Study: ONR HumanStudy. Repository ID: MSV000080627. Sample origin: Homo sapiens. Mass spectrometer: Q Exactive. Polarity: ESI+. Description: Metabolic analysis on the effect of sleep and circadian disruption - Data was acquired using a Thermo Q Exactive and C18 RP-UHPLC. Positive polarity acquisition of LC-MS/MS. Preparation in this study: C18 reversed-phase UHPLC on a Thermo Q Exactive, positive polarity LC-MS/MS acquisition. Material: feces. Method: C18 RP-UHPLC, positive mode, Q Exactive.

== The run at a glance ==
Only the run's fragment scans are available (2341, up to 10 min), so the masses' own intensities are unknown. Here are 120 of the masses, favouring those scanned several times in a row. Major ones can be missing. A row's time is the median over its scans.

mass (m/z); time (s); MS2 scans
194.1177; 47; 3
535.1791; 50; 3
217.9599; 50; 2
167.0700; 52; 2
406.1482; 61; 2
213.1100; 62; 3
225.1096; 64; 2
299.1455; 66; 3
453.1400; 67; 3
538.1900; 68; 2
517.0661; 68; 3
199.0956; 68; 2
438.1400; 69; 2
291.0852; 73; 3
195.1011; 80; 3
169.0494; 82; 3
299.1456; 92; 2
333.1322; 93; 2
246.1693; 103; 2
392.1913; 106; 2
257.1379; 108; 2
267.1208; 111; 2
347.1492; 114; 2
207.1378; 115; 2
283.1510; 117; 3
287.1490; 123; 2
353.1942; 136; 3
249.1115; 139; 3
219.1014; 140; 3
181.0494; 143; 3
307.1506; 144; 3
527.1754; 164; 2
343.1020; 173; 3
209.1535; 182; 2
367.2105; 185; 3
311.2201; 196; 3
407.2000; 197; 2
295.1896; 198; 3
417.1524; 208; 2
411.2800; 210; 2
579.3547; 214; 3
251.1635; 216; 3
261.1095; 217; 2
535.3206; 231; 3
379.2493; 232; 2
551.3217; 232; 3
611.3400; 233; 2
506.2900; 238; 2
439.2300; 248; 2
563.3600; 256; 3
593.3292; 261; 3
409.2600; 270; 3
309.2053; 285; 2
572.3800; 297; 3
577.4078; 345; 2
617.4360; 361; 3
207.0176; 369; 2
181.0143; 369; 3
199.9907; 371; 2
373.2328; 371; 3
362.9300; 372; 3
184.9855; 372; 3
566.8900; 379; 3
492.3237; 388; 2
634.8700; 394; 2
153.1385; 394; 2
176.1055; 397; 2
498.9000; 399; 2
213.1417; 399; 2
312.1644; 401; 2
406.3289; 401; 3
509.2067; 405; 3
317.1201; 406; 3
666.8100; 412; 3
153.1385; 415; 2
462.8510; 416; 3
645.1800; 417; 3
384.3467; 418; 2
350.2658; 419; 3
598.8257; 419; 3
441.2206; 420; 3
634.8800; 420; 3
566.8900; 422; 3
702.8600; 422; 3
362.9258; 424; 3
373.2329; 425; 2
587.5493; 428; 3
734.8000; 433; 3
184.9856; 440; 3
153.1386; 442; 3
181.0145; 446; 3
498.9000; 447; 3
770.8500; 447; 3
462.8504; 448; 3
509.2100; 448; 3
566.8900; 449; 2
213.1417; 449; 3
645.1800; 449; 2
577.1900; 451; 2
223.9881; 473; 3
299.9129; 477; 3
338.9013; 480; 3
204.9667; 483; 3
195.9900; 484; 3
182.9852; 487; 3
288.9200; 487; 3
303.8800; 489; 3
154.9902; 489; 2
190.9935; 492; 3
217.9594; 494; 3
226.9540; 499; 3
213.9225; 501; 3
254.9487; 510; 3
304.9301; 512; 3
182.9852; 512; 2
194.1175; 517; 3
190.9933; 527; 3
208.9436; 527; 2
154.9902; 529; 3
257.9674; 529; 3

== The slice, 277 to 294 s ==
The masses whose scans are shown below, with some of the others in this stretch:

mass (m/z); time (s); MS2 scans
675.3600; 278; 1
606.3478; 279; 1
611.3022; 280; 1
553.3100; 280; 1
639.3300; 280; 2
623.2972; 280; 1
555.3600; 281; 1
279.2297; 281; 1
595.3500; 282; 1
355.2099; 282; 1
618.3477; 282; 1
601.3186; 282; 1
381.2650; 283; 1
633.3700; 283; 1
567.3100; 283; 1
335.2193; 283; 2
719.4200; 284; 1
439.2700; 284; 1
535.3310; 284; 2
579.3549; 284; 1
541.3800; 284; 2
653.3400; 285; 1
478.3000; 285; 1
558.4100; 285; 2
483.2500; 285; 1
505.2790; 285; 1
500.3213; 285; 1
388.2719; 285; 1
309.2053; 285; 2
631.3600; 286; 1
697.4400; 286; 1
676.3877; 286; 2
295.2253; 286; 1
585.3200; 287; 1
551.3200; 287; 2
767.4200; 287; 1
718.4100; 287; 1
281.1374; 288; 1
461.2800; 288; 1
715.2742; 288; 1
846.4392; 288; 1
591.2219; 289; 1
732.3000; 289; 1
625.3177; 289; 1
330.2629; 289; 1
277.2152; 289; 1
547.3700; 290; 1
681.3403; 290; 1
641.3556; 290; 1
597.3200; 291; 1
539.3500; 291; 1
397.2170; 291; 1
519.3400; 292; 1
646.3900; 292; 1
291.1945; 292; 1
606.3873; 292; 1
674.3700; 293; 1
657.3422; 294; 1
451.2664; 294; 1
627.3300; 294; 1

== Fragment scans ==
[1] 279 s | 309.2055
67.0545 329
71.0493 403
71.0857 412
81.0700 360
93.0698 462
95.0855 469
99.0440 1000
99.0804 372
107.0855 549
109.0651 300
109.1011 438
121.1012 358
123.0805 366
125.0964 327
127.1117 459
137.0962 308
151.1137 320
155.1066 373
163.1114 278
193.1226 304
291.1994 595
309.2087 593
Ion formula C18H29O4+; adduct and structure open.
Peaks: 67.0545 C5H7+; 71.0493 C4H7O+; 71.0857 C5H11+; 81.0700 C6H9+; 93.0698 C7H9+; 95.0855 C7H11+; 99.0440 C5H7O2+; 99.0804 C6H11O+; 107.0855 C8H11+; 109.0651 C7H9O+; 109.1011 C8H13+; 127.1117 C8H15O+; 137.0962 C9H13O+; 155.1066 C9H15O2+; 163.1114 C11H15O+; 193.1226 C12H17O2+; 309.2087 C18H29O4+ precursor

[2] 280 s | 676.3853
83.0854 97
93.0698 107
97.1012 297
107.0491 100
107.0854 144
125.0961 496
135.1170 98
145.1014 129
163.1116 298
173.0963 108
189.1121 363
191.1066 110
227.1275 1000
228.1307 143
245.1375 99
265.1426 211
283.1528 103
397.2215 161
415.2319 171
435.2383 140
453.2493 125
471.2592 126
Small ions: 145.1014 C11H13+, 135.1170 C10H15+, 97.1012 C7H13+, 93.0698 C7H9+, 83.0854 C6H11+. Candidate ion formulas, none certain: C40H54NO8+ 0.09.

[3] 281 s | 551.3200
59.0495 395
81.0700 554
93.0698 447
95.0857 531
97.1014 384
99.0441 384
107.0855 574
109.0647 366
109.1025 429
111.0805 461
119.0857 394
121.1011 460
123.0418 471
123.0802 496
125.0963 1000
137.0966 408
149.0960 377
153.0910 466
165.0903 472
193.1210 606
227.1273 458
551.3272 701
Small ions: 119.0857 C9H11+, 109.1025 C8H13+, 107.0855 C8H11+, 97.1014 C7H13+, 95.0857 C7H11+, 93.0698 C7H9+, 81.0700 C6H9+, 59.0495 C3H7O+. Candidate ion formulas, none certain: C30H47O9+ 0.23.

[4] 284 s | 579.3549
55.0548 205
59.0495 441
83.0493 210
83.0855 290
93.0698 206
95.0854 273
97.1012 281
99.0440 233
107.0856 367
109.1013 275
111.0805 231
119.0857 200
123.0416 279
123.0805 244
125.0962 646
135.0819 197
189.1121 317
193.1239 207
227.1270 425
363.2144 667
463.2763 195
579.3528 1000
Small ions: 119.0857 C9H11+, 109.1013 C8H13+, 107.0856 C8H11+, 97.1012 C7H13+, 95.0854 C7H11+, 93.0698 C7H9+, 83.0855 C6H11+, 59.0495 C3H7O+, 55.0548 C4H7+.

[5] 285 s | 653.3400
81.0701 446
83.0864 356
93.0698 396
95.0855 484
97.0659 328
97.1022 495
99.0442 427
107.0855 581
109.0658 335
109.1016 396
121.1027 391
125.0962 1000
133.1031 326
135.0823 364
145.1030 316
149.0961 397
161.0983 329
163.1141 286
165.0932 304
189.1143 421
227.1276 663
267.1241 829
Small ions: 109.1016 C8H13+, 109.0658 C7H9O+, 107.0855 C8H11+, 97.1022 C7H13+, 97.0659 C6H9O+, 95.0855 C7H11+, 93.0698 C7H9+, 83.0864 C6H11+, 81.0701 C6H9+.

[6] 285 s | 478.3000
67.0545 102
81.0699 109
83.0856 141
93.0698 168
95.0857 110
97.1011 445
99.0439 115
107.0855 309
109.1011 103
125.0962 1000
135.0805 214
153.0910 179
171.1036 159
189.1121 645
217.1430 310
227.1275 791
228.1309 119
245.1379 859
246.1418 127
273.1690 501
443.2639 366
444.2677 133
C23H44NO9+; most likely C23H40O9 as [M+NH4]+. No structure assigned. Class: Glycerolipids.
Peaks: 67.0545 C5H7+; 81.0699 C6H9+; 83.0856 C6H11+; 93.0698 C7H9+; 95.0857 C7H11+; 97.1011 C7H13+; 99.0439 C5H7O2+; 107.0855 C8H11+; 109.1011 C8H13+; 153.0910 C9H13O2+; 189.1121 C9H17O4+; 217.1430 C11H21O4+; 227.1275 C12H19O4+; 245.1379 C12H21O5+; 273.1690 C14H25O5+; 443.2639 C23H39O8+ (loss of H2O + NH3)
Structure candidates for C23H40O9 [M+NH4]+, most likely first: CCOC(=O)CCCCCCCC(=O)OCC(O)COC(=O)CCCCCCCC(=O)O (in silico) 0.08; CCOC(=O)CCCCCCCC(=O)OCC(CO)OC(=O)CCCCCCCC(=O)O (in silico) 0.06; CCOC(=O)CCCCCCCC(=O)OC(CO)COC(=O)CCCCCCCC(=O)O (in silico) 0.03; something else 0.83

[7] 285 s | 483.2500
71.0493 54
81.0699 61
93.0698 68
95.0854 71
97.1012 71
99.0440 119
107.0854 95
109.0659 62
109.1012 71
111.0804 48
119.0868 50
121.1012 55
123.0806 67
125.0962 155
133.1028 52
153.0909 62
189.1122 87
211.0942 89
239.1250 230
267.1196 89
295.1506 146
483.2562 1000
Best ion formula, uncertain: C23H40NaO9+.
Peaks: 71.0493 C4H7O+; 81.0699 C6H9+; 93.0698 C7H9+; 95.0854 C7H11+; 97.1012 C7H13+; 99.0440 C5H7O2+; 107.0854 C8H11+; 109.0659 C7H9O+; 109.1012 C8H13+; 111.0804 C7H11O+; 119.0868 C9H11+; 153.0909 C9H13O2+; 189.1122 C9H17O4+; 211.0942 C9H16NaO4+; 239.1250 C11H20NaO4+; 267.1196 C12H20NaO5+; 295.1506 C14H24NaO5+; 483.2562 C23H40NaO9+ precursor

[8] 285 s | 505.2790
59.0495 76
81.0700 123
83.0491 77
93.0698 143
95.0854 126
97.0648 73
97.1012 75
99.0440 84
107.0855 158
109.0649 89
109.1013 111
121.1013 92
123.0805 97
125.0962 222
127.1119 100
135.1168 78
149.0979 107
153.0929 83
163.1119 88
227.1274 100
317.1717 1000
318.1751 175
C26H42NaO8+; most likely C26H42O8 as [M+Na]+. No structure assigned.
Peaks: 59.0495 C3H7O+; 81.0700 C6H9+; 83.0491 C5H7O+; 93.0698 C7H9+; 95.0854 C7H11+; 97.0648 C6H9O+; 97.1012 C7H13+; 99.0440 C5H7O2+; 107.0855 C8H11+; 109.0649 C7H9O+; 109.1013 C8H13+; 127.1119 C8H15O+; 135.1168 C10H15+; 163.1119 C11H15O+

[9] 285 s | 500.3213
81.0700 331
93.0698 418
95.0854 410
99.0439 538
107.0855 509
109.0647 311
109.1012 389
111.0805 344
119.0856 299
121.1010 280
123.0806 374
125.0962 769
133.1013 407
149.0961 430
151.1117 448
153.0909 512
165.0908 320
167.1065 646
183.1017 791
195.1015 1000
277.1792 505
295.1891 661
Elutes with scan 8, and together they fit one molecule, C26H42O8, as [M+Na]+ there and [M+NH4]+ here. That would make the ion C26H46NO8+.
Peaks: 81.0700 C6H9+; 93.0698 C7H9+; 95.0854 C7H11+; 99.0439 C5H7O2+; 107.0855 C8H11+; 109.0647 C7H9O+; 109.1012 C8H13+; 111.0805 C7H11O+; 119.0856 C9H11+; 133.1013 C10H13+; 151.1117 C10H15O+; 153.0909 C9H13O2+; 165.0908 C10H13O2+; 167.1065 C10H15O2+; 183.1017 C10H15O3+; 195.1015 C11H15O3+; 277.1792 C17H25O3+; 295.1891 C17H27O4+

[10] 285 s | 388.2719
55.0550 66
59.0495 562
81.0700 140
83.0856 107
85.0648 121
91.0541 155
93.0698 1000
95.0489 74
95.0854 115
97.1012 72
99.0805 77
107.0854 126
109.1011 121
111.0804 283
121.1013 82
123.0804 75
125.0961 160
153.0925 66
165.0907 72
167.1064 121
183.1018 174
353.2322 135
C20H38NO6+; most likely C20H34O6 as [M+NH4]+. No structure assigned.
Peaks: 55.0550 C4H7+; 59.0495 C3H7O+; 81.0700 C6H9+; 83.0856 C6H11+; 85.0648 C5H9O+; 91.0541 C7H7+; 93.0698 C7H9+; 95.0489 C6H7O+; 95.0854 C7H11+; 97.1012 C7H13+; 99.0805 C6H11O+; 107.0854 C8H11+; 109.1011 C8H13+; 111.0804 C7H11O+; 153.0925 C9H13O2+; 165.0907 C10H13O2+; 167.1064 C10H15O2+; 183.1018 C10H15O3+; 353.2322 C20H33O5+ (loss of H2O + NH3)

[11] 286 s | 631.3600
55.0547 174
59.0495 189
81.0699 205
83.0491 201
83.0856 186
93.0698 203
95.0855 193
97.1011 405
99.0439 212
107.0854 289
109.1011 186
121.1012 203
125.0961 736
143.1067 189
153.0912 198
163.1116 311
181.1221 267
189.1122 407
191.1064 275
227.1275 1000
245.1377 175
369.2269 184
Small ions: 109.1011 C8H13+, 107.0854 C8H11+, 97.1011 C7H13+, 95.0855 C7H11+, 93.0698 C7H9+, 83.0856 C6H11+, 81.0699 C6H9+, 59.0495 C3H7O+, 55.0547 C4H7+. Candidate ion formulas, none certain: C39H51O7+ 0.12.

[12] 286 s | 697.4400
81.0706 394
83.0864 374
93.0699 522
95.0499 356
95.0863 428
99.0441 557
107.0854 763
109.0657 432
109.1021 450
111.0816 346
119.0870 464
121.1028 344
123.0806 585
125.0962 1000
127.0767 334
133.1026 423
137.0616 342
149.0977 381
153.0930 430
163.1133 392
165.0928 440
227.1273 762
Small ions: 127.0767 C7H11O2+, 111.0816 C7H11O+, 109.1021 C8H13+, 95.0863 C7H11+, 93.0699 C7H9+, 83.0864 C6H11+, 81.0706 C6H9+.

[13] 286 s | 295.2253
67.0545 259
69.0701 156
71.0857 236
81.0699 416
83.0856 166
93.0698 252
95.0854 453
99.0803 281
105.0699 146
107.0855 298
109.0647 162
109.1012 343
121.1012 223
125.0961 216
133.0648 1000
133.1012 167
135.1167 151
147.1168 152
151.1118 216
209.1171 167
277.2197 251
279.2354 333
Ion formula C18H31O3+; adduct and structure open.
Peaks: 67.0545 C5H7+; 69.0701 C5H9+; 71.0857 C5H11+; 81.0699 C6H9+; 83.0856 C6H11+; 93.0698 C7H9+; 95.0854 C7H11+; 99.0803 C6H11O+; 105.0699 C8H9+; 107.0855 C8H11+; 109.0647 C7H9O+; 109.1012 C8H13+; 133.0648 C9H9O+; 133.1012 C10H13+; 135.1167 C10H15+; 147.1168 C11H15+; 151.1118 C10H15O+; 209.1171 C12H17O3+ (loss of C6H14)

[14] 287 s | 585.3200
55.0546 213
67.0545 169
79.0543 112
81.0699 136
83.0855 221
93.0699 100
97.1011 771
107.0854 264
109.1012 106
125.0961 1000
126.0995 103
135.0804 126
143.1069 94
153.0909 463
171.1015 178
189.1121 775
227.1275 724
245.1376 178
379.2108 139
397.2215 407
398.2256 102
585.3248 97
Best ion formula, uncertain: C30H49O11+.
Peaks: 55.0546 C4H7+; 67.0545 C5H7+; 79.0543 C6H7+; 81.0699 C6H9+; 83.0855 C6H11+; 93.0699 C7H9+; 97.1011 C7H13+; 107.0854 C8H11+; 109.1012 C8H13+; 143.1069 C8H15O2+; 153.0909 C9H13O2+; 171.1015 C9H15O3+; 189.1121 C9H17O4+; 227.1275 C12H19O4+; 245.1376 C12H21O5+; 379.2108 C21H31O6+; 397.2215 C21H33O7+; 585.3248 C30H49O11+ precursor

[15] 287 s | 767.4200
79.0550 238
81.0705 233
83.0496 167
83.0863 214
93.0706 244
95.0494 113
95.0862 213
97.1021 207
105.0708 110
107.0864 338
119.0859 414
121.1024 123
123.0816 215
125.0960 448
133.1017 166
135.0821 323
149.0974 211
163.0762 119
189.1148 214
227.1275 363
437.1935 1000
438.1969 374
Small ions: 133.1017 C10H13+, 119.0859 C9H11+, 107.0864 C8H11+, 105.0708 C8H9+, 97.1021 C7H13+, 95.0862 C7H11+, 93.0706 C7H9+, 83.0863 C6H11+, 81.0705 C6H9+, 79.0550 C6H7+.

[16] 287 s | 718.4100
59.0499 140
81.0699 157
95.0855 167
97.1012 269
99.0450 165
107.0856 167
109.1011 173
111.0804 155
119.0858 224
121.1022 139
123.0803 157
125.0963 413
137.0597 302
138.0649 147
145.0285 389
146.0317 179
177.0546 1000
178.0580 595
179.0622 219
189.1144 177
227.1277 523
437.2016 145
Small ions: 119.0858 C9H11+, 109.1011 C8H13+, 107.0856 C8H11+, 99.0450 C5H7O2+, 97.1012 C7H13+, 95.0855 C7H11+, 81.0699 C6H9+, 59.0499 C3H7O+.

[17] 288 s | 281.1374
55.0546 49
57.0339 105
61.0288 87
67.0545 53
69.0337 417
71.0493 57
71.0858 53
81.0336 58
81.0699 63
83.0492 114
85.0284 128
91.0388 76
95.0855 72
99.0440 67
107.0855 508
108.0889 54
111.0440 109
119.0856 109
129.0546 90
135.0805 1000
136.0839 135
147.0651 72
Ion formula C15H21O5+; adduct and structure open.
Peaks: 55.0546 C4H7+; 57.0339 C3H5O+; 61.0288 C2H5O2+; 67.0545 C5H7+; 69.0337 C4H5O+; 71.0493 C4H7O+; 71.0858 C5H11+; 81.0336 C5H5O+; 81.0699 C6H9+; 83.0492 C5H7O+; 85.0284 C4H5O2+; 91.0388 C3H7O3+; 95.0855 C7H11+; 99.0440 C5H7O2+; 107.0855 C8H11+; 111.0440 C6H7O2+; 119.0856 C9H11+; 129.0546 C6H9O3+; 147.0651 C6H11O4+
Structure candidates for C15H22O6 [M+H-H2O]+, most likely first: Cc1ccc(C2OC(CO)C(O)C(C(O)CO)O2)cc1C 0.27; Cc1ccc(C2OCC(O)C(C(O)C(O)CO)O2)cc1C 0.09; Cc1ccc(C2OCC(O)C(C(O)C(O)CO)O2)c(C)c1 0.07; something else 0.57

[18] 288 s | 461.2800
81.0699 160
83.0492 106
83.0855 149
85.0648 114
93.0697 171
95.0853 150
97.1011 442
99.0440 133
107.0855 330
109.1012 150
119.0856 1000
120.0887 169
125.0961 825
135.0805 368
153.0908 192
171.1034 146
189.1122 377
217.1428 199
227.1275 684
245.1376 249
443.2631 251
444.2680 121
Small ions: 119.0856 C9H11+, 109.1012 C8H13+, 107.0855 C8H11+, 97.1011 C7H13+, 83.0855 C6H11+, 81.0699 C6H9+.

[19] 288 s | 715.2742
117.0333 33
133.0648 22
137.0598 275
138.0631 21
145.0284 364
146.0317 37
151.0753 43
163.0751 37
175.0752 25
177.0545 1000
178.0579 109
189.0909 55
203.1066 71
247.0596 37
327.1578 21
Best ion formula, uncertain: C40H43O12+. Class: Dibenzylbutane lignans.
Peaks: 137.0598 C8H9O2+; 145.0284 C9H5O2+; 151.0753 C9H11O2+; 177.0545 C10H9O3+; 189.0909 C12H13O2+; 203.1066 C13H15O2+

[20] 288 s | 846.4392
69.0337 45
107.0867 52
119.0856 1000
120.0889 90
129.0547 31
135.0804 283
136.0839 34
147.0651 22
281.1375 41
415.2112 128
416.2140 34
Best ion formula, uncertain: C48H64NO12+. Another ion of the same compound would help confirm this.
Peaks: 69.0337 C4H5O+; 107.0867 C8H11+; 119.0856 C9H11+; 281.1375 C15H21O5+; 415.2112 C24H31O6+

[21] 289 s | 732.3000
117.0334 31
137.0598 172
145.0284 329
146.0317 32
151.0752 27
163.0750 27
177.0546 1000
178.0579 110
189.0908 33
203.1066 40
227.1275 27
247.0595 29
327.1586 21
Tentatively COc1cc(C=CC(=O)OCC(Cc2ccc(O)c(OC)c2)C(COC(=O)C=Cc2ccc(O)c(OC)c2)Cc2ccc(O)c(OC)c2)ccc1O (C40H42O12, [M+NH4]+). Class: Dibenzylbutane lignans.
Peaks: 137.0598 C8H9O2+; 145.0284 C9H5O2+; 177.0546 C10H9O3+; 203.1066 C13H15O2+
Structure candidates for C40H42O12 [M+NH4]+, most likely first: COc1cc(C=CC(=O)OCC(Cc2ccc(O)c(OC)c2)C(COC(=O)C=Cc2ccc(O)c(OC)c2)Cc2ccc(O)c(OC)c2)ccc1O 0.64; COc1ccc(C=CC(=O)OCC(Cc2ccc(O)c(OC)c2)C(COC(=O)C=Cc2ccc(O)c(OC)c2)Cc2ccc(O)c(OC)c2)cc1O 0.07; something else 0.29

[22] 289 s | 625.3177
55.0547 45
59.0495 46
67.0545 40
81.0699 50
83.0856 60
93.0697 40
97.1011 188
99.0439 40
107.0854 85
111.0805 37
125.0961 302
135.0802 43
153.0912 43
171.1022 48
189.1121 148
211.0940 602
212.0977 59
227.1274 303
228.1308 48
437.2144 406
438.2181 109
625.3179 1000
Best ion formula, uncertain: C30H50NaO12+.
Peaks: 55.0547 C4H7+; 59.0495 C3H7O+; 67.0545 C5H7+; 81.0699 C6H9+; 83.0856 C6H11+; 93.0697 C7H9+; 97.1011 C7H13+; 99.0439 C5H7O2+; 107.0854 C8H11+; 111.0805 C7H11O+; 153.0912 C9H13O2+; 171.1022 C9H15O3+; 189.1121 C9H17O4+; 211.0940 C9H16NaO4+; 625.3179 C30H50NaO12+ precursor

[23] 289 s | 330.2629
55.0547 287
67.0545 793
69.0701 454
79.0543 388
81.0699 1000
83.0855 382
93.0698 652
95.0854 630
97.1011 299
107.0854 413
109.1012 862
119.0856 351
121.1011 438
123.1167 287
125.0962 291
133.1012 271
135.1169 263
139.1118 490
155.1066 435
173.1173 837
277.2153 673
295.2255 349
C18H36NO4+; most likely C18H32O4 as [M+NH4]+. No structure assigned.
Peaks: 55.0547 C4H7+; 67.0545 C5H7+; 69.0701 C5H9+; 79.0543 C6H7+; 81.0699 C6H9+; 83.0855 C6H11+; 93.0698 C7H9+; 95.0854 C7H11+; 97.1011 C7H13+; 107.0854 C8H11+; 109.1012 C8H13+; 119.0856 C9H11+; 123.1167 C9H15+; 133.1012 C10H13+; 135.1169 C10H15+; 139.1118 C9H15O+; 155.1066 C9H15O2+; 173.1173 C9H17O3+; 277.2153 C18H29O2+ (loss of 2 H2O + NH3); 295.2255 C18H31O3+ (loss of H2O + NH3)

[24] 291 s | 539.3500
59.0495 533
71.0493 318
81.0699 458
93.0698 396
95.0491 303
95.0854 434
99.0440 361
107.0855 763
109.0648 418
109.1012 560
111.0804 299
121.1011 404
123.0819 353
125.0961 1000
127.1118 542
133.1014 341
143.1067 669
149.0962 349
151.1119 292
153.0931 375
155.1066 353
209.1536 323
Small ions: 133.1014 C10H13+, 109.1012 C8H13+, 107.0855 C8H11+, 93.0698 C7H9+, 81.0699 C6H9+, 59.0495 C3H7O+. Candidate ion formulas, none certain: C37H47O3+ 0.15.

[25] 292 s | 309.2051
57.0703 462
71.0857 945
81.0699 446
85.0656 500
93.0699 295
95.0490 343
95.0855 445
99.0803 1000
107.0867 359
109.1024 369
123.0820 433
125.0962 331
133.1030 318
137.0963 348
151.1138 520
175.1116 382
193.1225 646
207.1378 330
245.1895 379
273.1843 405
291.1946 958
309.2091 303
Ion formula C18H29O4+; adduct and structure open.
Peaks: 57.0703 C4H9+; 71.0857 C5H11+; 81.0699 C6H9+; 85.0656 C5H9O+; 93.0699 C7H9+; 95.0490 C6H7O+; 95.0855 C7H11+; 99.0803 C6H11O+; 107.0867 C8H11+; 109.1024 C8H13+; 137.0963 C9H13O+; 175.1116 C12H15O+; 193.1225 C12H17O2+; 207.1378 C13H19O2+; 245.1895 C17H25O+ (loss of CH2O2 + H2O); 273.1843 C18H25O2+ (loss of 2 H2O); 291.1946 C18H27O3+ (loss of H2O); 309.2091 C18H29O4+ precursor

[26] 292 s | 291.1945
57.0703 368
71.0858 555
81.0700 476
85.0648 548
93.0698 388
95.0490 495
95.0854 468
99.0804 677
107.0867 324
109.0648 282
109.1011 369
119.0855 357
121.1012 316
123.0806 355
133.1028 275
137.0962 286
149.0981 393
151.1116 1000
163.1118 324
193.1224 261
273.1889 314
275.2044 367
Level 3: related to FA 18:3;O, with -H4 (-4.0313 Da). 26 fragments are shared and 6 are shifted. Formula C18H26O3, [M+H]+. The link is tentative.
Peaks: 57.0703 C4H9+; 71.0858 C5H11+; 81.0700 C6H9+; 93.0698 C7H9+; 95.0490 C6H7O+; 95.0854 C7H11+; 99.0804 C6H11O+; 107.0867 C8H11+; 109.0648 C7H9O+; 109.1011 C8H13+; 119.0855 C9H11+; 137.0962 C9H13O+; 151.1116 C10H15O+; 163.1118 C11H15O+

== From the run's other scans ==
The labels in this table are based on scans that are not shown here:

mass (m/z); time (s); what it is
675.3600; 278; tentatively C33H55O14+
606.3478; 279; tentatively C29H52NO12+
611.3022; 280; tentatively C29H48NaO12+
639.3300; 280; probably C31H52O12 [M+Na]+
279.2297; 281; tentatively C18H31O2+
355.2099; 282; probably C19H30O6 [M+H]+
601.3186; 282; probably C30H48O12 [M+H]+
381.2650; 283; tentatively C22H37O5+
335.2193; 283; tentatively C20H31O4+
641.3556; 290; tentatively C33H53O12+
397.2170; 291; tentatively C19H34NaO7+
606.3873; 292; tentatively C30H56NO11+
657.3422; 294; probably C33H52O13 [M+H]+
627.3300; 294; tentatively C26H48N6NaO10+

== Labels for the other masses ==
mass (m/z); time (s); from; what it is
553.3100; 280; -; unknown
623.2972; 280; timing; probably [M+Na]+ of the molecule that gives 601.3186 (C30H48O12)
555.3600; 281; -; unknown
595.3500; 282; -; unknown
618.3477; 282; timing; probably [M+NH4]+ of the molecule that gives 601.3186 (C30H48O12)
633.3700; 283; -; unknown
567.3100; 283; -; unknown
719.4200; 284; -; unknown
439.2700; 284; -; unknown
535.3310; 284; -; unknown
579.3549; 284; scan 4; unknown
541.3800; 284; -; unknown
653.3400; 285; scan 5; unknown
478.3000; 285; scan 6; probably C23H40O9 [M+NH4]+
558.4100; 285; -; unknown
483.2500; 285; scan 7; tentatively C23H40NaO9+
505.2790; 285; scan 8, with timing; probably [M+Na]+ of the molecule that gives 500.3213 (C26H42O8)
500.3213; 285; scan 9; probably C26H42O8 [M+NH4]+
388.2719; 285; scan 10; probably C20H34O6 [M+NH4]+
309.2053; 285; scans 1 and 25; C18H29O4+
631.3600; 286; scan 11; unknown
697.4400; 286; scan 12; unknown
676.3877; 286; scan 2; unknown
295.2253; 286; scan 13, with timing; probably [M+H-H2O]+ of the molecule that gives 330.2629 (C18H32O4)
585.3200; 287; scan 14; tentatively C30H49O11+
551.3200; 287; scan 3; unknown
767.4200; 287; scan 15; unknown
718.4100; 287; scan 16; unknown
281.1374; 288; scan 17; C15H21O5+
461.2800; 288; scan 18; unknown
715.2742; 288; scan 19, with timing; probably [M+H]+ of the molecule that gives 732.3000 (C40H42O12)
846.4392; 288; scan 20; tentatively C48H64NO12+
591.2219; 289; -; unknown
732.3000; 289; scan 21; tentatively COc1cc(C=CC(=O)OCC(Cc2ccc(O)c(OC)c2)C(COC(=O)C=Cc2ccc(O)c(OC)c2)Cc2ccc(O)c(OC)c2)ccc1O, C40H42O12 [M+NH4]+
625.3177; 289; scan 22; tentatively C30H50NaO12+
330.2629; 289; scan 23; probably C18H32O4 [M+NH4]+
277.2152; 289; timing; probably [M+H-2H2O]+ of the molecule that gives 330.2629 (C18H32O4)
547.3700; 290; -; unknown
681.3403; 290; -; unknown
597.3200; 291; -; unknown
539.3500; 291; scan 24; unknown
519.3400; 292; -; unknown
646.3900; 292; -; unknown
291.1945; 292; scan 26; probably C18H26O3 [M+H]+
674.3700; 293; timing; probably [M+NH4]+ of the molecule that gives 657.3422 (C33H52O13)
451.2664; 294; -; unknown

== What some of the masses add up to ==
- At 282 s, 3 masses probably come from one molecule, C30H48O12: 601.3186 [M+H]+, 623.2972 [M+Na]+ and 618.3477 [M+NH4]+.
- At 285 s, 2 masses probably come from one molecule, C26H42O8: 500.3213 [M+NH4]+ and 505.2790 [M+Na]+.
- At 289 s, 2 masses probably come from one molecule, tentatively COc1cc(C=CC(=O)OCC(Cc2ccc(O)c(OC)c2)C(COC(=O)C=Cc2ccc(O)c(OC)c2)Cc2ccc(O)c(OC)c2)ccc1O (C40H42O12): 732.3000 [M+NH4]+ and 715.2742 [M+H]+.
- At 289 s, 3 masses probably come from one molecule, C18H32O4: 330.2629 [M+NH4]+, 295.2253 [M+H-H2O]+ and 277.2152 [M+H-2H2O]+.
- At 294 s, 2 masses probably come from one molecule, C33H52O13: 657.3422 [M+H]+ and 674.3700 [M+NH4]+.